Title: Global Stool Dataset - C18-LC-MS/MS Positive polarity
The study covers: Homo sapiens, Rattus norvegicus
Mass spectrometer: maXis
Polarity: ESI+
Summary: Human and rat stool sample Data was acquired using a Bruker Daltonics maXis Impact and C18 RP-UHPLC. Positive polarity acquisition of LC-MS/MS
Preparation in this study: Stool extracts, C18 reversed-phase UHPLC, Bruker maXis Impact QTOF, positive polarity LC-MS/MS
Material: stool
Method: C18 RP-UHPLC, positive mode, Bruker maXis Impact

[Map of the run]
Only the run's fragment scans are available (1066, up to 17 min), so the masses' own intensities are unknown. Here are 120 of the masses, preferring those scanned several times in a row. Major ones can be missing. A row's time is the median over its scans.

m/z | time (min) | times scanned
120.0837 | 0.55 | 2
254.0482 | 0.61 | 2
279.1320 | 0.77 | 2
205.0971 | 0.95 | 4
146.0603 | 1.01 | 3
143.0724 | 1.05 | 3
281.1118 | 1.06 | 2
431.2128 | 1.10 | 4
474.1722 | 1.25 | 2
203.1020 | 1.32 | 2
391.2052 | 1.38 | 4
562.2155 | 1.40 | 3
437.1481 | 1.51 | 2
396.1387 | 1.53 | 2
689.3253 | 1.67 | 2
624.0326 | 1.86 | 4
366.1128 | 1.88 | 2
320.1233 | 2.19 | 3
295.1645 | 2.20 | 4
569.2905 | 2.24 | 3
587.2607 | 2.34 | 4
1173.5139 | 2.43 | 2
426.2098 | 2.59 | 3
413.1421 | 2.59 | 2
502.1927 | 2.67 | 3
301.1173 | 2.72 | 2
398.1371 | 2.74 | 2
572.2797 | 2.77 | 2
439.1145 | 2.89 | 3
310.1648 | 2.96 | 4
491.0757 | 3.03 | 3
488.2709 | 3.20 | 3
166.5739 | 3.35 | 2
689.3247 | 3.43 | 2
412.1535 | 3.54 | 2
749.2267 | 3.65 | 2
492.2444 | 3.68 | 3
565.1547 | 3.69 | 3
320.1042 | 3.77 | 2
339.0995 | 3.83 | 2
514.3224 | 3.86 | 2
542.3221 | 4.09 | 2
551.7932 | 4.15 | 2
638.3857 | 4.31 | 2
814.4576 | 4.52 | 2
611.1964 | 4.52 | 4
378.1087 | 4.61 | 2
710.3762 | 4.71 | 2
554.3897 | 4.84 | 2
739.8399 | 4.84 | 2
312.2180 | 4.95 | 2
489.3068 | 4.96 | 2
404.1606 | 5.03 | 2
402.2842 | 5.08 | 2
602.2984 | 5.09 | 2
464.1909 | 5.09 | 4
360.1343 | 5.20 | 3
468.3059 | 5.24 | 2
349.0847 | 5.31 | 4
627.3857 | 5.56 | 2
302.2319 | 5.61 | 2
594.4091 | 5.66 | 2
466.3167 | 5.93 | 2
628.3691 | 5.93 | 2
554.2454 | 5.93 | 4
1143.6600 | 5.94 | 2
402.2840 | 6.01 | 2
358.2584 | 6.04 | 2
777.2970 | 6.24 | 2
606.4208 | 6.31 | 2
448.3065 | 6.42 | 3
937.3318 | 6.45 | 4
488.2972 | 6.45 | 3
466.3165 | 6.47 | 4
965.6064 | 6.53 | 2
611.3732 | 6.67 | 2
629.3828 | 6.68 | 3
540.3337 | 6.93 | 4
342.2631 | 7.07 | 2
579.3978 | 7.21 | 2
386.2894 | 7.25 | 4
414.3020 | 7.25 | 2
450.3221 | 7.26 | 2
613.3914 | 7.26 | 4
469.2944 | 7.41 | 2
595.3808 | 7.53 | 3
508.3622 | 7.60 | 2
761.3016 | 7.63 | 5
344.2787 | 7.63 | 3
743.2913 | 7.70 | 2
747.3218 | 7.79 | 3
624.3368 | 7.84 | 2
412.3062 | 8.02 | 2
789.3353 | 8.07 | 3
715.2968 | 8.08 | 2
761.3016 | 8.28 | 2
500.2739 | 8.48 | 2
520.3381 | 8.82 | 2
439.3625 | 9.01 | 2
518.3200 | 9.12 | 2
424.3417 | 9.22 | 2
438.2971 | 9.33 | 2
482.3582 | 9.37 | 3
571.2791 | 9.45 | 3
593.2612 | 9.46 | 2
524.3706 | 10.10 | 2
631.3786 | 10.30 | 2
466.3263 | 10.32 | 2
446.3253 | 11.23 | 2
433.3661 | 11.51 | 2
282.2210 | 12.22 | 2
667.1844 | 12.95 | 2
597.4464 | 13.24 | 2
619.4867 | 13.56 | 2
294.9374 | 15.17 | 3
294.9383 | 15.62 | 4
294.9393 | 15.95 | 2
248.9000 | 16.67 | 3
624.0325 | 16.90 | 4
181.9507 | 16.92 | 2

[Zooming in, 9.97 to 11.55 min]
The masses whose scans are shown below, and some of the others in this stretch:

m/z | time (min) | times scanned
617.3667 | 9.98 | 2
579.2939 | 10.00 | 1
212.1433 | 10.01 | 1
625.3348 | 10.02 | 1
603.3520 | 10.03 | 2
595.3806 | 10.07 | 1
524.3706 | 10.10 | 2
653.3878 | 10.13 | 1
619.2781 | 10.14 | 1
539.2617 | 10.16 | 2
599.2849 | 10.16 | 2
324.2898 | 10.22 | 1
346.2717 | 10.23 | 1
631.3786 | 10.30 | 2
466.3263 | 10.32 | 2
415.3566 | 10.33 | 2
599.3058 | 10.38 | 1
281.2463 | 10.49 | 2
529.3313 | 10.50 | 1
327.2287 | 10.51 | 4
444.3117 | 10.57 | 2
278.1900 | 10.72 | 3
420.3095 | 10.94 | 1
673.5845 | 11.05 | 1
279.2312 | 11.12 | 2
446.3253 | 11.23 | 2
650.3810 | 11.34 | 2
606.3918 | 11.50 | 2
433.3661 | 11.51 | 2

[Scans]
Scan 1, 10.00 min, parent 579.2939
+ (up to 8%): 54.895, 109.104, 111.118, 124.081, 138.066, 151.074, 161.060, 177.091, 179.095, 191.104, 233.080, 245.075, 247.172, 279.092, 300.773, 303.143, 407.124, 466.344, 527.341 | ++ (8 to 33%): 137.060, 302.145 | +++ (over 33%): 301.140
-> Ion formula C32H44NaO8+; adduct and structure open.

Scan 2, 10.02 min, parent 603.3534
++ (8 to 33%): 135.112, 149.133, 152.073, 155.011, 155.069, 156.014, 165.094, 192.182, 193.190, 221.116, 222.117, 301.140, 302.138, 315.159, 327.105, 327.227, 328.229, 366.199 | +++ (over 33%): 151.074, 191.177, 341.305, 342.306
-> Small ions: 149.133 C11H17+.

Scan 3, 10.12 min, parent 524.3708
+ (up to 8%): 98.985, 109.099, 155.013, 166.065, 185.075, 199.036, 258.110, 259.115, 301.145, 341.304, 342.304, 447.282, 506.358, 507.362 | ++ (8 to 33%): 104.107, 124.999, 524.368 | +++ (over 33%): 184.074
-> Level 3: LPC 18:0 | C26H54NO7P | [M+H]+.

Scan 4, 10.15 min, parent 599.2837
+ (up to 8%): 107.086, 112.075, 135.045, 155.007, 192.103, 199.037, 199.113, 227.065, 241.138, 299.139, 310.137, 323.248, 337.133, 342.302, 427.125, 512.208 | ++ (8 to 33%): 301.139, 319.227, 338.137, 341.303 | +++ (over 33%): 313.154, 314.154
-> Ion C34H39N4O6+, likely [M+H]+ of C34H38N4O6; structure open. A better scan would help confirm this.
Possible structures for C34H38N4O6 [M+H]+ (probability): C=CC1=C(C)C(=Cc2[nH]c(Cc3[nH]c(C=C4NC(=O)C(C)=C4C=C)c(C)c3CCC(=O)O)c(CCC(=O)OC)c2C)NC1=O: 0.06; C=CC1=C(C)C(=O)NC1=Cc1[nH]c(C(C)c2[nH]c(C=C3NC(=O)C(C)=C3C=C)c(C)c2CCC(=O)O)c(CCC(=O)O)c1C: 0.05; C=CC1=C(C)C(=O)NC1=Cc1[nH]c(Cc2[nH]c(C=C3NC(=O)C(C)=C3C=C)c(C)c2CCC(=O)OC)c(CCC(=O)O)c1C: 0.04; C=CC1=C(C)C(=Cc2[nH]c(Cc3[nH]c(C=C4NC(=O)C(C)=C4C=C)c(C)c3CCC(=O)OC)c(CCC(=O)O)c2C)NC1=O: 0.04; C=CC1=C(C)C(=Cc2[nH]c(C(C)c3[nH]c(C=C4NC(=O)C(C)=C4C=C)c(C)c3CCC(=O)O)c(CCC(=O)O)c2C)NC1=O (in silico): 0.03; not listed: 0.78

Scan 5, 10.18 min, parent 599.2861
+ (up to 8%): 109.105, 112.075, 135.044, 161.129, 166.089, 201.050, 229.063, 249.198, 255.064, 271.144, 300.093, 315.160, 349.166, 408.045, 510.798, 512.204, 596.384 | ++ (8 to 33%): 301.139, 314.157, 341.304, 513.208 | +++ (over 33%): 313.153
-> Ion C34H39N4O6+, likely [M+H]+ of C34H38N4O6; structure open. Likely class: Tetrapyrroles and derivatives. A better scan would help confirm this.
Possible structures for C34H38N4O6 [M+H]+ (probability): C=CC1=C(C)C(=Cc2[nH]c(Cc3[nH]c(C=C4NC(=O)C(C)=C4C=C)c(C)c3CCC(=O)O)c(CCC(=O)OC)c2C)NC1=O: 0.06; C=CC1=C(C)C(=O)NC1=Cc1[nH]c(C(C)c2[nH]c(C=C3NC(=O)C(C)=C3C=C)c(C)c2CCC(=O)O)c(CCC(=O)O)c1C: 0.05; C=CC1=C(C)C(=O)NC1=Cc1[nH]c(Cc2[nH]c(C=C3NC(=O)C(C)=C3C=C)c(C)c2CCC(=O)OC)c(CCC(=O)O)c1C: 0.04; C=CC1=C(C)C(=Cc2[nH]c(Cc3[nH]c(C=C4NC(=O)C(C)=C4C=C)c(C)c3CCC(=O)OC)c(CCC(=O)O)c2C)NC1=O: 0.04; C=CC1=C(C)C(=Cc2[nH]c(C(C)c3[nH]c(C=C4NC(=O)C(C)=C4C=C)c(C)c3CCC(=O)O)c(CCC(=O)O)c2C)NC1=O (in silico): 0.03; not listed: 0.78

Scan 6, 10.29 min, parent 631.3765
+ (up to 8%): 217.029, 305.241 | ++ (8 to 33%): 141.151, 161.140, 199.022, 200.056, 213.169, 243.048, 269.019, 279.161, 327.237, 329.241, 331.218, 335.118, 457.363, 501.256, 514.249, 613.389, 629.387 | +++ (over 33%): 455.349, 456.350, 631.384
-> Neutral losses: C6H8O6 to 455.349. Small ions: 161.140 C6H17N4O+.

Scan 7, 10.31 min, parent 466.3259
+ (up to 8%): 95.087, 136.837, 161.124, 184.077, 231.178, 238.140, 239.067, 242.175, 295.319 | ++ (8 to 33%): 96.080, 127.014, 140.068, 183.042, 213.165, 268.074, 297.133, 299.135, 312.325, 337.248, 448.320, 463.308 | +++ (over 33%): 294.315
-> Peaks explained: 312.325 C20H42NO+, 294.315 C20H40N+, 213.165 C16H21+, 127.014 C2H8O4P+. Tentatively the lipid LPE O-18:1 (C23H48NO6P, [M+H]+).

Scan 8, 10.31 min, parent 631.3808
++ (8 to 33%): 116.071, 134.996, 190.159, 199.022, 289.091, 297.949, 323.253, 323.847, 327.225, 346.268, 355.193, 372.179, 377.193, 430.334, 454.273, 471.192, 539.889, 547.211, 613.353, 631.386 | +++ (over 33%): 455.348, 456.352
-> Tentative composition C34H56NaO9+.

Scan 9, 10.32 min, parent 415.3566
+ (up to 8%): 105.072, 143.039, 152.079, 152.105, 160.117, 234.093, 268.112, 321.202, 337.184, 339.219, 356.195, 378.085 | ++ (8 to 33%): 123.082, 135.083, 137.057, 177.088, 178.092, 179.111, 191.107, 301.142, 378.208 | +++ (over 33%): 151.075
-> Fragment formulas: 191.107 C12H15O2+, 151.075 C9H11O2+. Tentative composition C28H47O2+.
Possible structures for C28H46O2 [M+H]+ (probability): CC(C)=CCCC(C)CCCC(C)CCCC1(C)CCc2cc(O)c(C)c(C)c2O1: 0.08; CC(C)=CCCC(C)CCCC(C)CCCC1(C)CCc2c(C)c(O)cc(C)c2O1: 0.05; CC(=CCCC(C)CCCC1(C)CCc2cc(O)c(C)c(C)c2O1)CCCC(C)C: 0.04; CC(=CCCC(C)CCCC1(C)CCc2c(C)c(O)cc(C)c2O1)CCCC(C)C: 0.04; CC(=CCCC1(C)CCc2cc(O)c(C)c(C)c2O1)CCCC(C)CCCC(C)C: 0.03; not listed: 0.76

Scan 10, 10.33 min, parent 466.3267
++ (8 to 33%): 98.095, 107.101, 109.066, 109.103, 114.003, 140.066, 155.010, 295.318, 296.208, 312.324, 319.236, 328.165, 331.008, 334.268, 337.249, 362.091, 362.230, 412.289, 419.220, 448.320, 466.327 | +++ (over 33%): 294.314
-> Peaks explained: 448.320 C23H47NO5P+, 294.314 C20H40N+, 155.010 C3H8O5P+. Tentative composition C23H49NO6P+.

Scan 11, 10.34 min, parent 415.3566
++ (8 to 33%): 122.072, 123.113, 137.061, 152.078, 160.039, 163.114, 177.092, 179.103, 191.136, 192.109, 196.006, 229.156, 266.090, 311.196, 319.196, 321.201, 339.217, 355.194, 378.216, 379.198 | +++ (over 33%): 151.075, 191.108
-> Tentative composition C28H47O2+. Much of the strong signal is not assigned to this ion.

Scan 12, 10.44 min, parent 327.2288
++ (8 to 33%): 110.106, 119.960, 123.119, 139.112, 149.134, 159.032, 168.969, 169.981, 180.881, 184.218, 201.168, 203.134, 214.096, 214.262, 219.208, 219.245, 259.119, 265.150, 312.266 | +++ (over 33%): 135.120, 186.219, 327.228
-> Tentative composition C20H32NaO2+. A better scan would help confirm this. Much of the strong signal is not assigned to this ion.

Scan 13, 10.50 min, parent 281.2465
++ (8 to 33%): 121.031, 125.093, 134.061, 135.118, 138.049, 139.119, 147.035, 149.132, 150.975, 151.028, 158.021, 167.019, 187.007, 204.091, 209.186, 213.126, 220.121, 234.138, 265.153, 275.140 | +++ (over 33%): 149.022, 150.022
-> Tentative composition C18H33O2+. A better scan would help confirm this. Much of the strong signal is not assigned to this ion.

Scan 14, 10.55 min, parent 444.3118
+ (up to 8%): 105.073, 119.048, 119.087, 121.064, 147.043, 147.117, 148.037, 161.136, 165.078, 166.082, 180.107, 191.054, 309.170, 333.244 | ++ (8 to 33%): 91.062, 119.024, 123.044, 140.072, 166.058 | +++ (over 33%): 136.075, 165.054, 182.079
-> Assigned ions: 182.079 C9H12NO3+, 165.054 C9H9O3+, 140.072 C7H10NO2+, 136.075 C8H10NO+, 123.044 C7H7O2+, 121.064 C8H9O+. Tentatively the lipid FA 18:2 amide of tyrosine (C27H41NO4, [M+H]+).

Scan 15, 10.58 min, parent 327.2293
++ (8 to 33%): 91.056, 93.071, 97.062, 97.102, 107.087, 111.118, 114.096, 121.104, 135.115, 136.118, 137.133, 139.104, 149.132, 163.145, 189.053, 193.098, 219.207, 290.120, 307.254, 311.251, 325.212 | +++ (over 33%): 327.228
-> Ion formula C20H32NaO2+; adduct and structure open. Another ion of the same compound would help confirm this.

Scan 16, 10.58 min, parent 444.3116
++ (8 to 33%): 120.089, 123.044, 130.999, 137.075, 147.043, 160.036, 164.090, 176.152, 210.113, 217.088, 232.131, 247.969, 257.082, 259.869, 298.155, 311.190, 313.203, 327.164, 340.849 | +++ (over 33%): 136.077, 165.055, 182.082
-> Ion C27H42NO4+, likely [M+H]+ of C27H41NO4; structure open. Likely class: Carboxylic acids and derivatives.

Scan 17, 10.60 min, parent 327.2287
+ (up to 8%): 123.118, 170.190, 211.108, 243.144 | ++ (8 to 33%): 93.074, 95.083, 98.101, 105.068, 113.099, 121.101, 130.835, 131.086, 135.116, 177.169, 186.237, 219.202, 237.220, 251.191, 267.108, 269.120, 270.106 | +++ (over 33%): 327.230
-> Tentative composition C20H32NaO2+. Another ion of the same compound would help confirm this.

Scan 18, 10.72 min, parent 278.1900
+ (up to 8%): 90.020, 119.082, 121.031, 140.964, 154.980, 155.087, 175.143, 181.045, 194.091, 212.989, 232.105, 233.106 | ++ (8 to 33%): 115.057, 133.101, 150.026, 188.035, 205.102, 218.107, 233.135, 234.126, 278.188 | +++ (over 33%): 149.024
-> Tentative composition C20H24N+. A better scan would help confirm this. Much of the strong signal is not assigned to this ion.

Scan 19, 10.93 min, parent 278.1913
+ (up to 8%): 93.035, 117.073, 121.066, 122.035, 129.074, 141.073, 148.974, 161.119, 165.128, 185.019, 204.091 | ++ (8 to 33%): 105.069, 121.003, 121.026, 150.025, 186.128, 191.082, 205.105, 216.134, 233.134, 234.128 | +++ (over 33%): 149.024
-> Tentative composition C20H24N+. A better scan would help confirm this. Much of the strong signal is not assigned to this ion.

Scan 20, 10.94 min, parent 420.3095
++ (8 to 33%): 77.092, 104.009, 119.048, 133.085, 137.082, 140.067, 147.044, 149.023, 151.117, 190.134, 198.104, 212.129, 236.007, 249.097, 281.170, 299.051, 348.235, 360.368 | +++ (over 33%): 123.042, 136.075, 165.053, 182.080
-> [M+H]+ of C25H41NO4; probably Tyr-C16:0, CCCCCCCCCCCCCCCC(=O)NC(Cc1ccc(O)cc1)C(=O)O or a near isomer. Likely class: Carboxylic acids and derivatives.

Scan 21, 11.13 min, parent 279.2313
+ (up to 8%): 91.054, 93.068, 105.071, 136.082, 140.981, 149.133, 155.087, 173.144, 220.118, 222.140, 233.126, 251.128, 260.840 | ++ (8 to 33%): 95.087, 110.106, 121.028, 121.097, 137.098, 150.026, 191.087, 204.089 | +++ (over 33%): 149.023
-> Assigned ions: 105.071 C8H9+, 95.087 C7H11+. Tentative composition C18H31O2+. Much of the strong signal is not assigned to this ion.

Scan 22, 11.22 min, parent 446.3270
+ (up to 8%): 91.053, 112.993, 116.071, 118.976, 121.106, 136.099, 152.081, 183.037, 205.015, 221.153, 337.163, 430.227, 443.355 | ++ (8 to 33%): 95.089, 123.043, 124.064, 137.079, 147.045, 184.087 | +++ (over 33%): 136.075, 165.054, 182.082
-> Level 3: C27H43NO4 | [M+H]+ | FA 18:1 amide of tyrosine or isomer.

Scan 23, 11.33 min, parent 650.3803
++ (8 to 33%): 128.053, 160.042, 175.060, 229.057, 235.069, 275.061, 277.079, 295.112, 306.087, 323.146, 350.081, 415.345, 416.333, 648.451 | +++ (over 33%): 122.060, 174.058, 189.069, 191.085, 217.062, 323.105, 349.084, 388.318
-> Tentative composition C34H56N3O7S+.

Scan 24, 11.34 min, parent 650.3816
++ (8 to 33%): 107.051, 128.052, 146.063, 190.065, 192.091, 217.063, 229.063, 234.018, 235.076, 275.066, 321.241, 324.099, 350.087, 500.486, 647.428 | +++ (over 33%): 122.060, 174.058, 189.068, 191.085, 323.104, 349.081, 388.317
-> Tentative composition C34H56N3O7S+.

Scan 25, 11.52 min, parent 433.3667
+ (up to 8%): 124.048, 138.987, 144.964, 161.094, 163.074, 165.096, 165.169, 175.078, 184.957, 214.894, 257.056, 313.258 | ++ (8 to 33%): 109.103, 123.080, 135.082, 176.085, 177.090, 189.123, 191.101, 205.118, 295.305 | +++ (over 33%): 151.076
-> Tentative composition C28H49O3+.
Possible structures for C28H48O3 [M+H]+ (probability): 13'-Hydroxy-gamma-tocopherol, Cc1c(O)cc2c(c1C)OC(C)(CCCC(C)CCCC(C)CCCC(C)CO)CC2: 0.18; not listed: 0.82

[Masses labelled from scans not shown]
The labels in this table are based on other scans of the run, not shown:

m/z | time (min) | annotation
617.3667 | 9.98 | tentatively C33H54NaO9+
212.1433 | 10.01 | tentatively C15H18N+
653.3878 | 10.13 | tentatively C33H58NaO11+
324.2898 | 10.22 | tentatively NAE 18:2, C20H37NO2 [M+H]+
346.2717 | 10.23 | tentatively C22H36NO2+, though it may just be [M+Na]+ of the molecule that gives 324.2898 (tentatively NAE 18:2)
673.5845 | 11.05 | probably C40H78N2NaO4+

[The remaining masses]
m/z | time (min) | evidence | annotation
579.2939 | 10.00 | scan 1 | C32H44NaO8+
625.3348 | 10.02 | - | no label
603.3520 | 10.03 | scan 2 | no label
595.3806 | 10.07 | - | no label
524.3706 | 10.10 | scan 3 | LPC 18:0, C26H54NO7P [M+H]+
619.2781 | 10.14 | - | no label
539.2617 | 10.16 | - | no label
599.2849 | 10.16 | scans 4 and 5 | probably C34H38N4O6 [M+H]+
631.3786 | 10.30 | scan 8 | tentatively C34H56NaO9+
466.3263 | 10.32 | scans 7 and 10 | tentatively LPE O-18:1, C23H48NO6P [M+H]+
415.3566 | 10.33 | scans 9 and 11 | tentatively C28H47O2+
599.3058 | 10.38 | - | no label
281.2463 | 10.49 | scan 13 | tentatively C18H33O2+ (the spectrum may be mixed)
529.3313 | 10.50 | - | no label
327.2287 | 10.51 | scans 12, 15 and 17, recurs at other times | tentatively C20H32NaO2+ (the spectrum may be mixed) (perhaps background, or a peak's tail)
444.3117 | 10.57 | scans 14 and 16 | tentatively FA 18:2 amide of tyrosine, C27H41NO4 [M+H]+
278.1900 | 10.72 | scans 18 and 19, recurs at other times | tentatively C20H24N+ (the spectrum may be mixed) (perhaps background, or a peak's tail)
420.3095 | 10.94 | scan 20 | likely Tyr-C16:0 or an isomer, C25H41NO4 [M+H]+
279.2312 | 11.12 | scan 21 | tentatively C18H31O2+ (the spectrum may be mixed)
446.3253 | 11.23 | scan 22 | tentatively FA 18:1 amide of tyrosine or an isomer, C27H43NO4 [M+H]+
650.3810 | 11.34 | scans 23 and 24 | tentatively C34H56N3O7S+
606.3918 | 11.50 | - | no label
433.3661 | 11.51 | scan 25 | tentatively C28H49O3+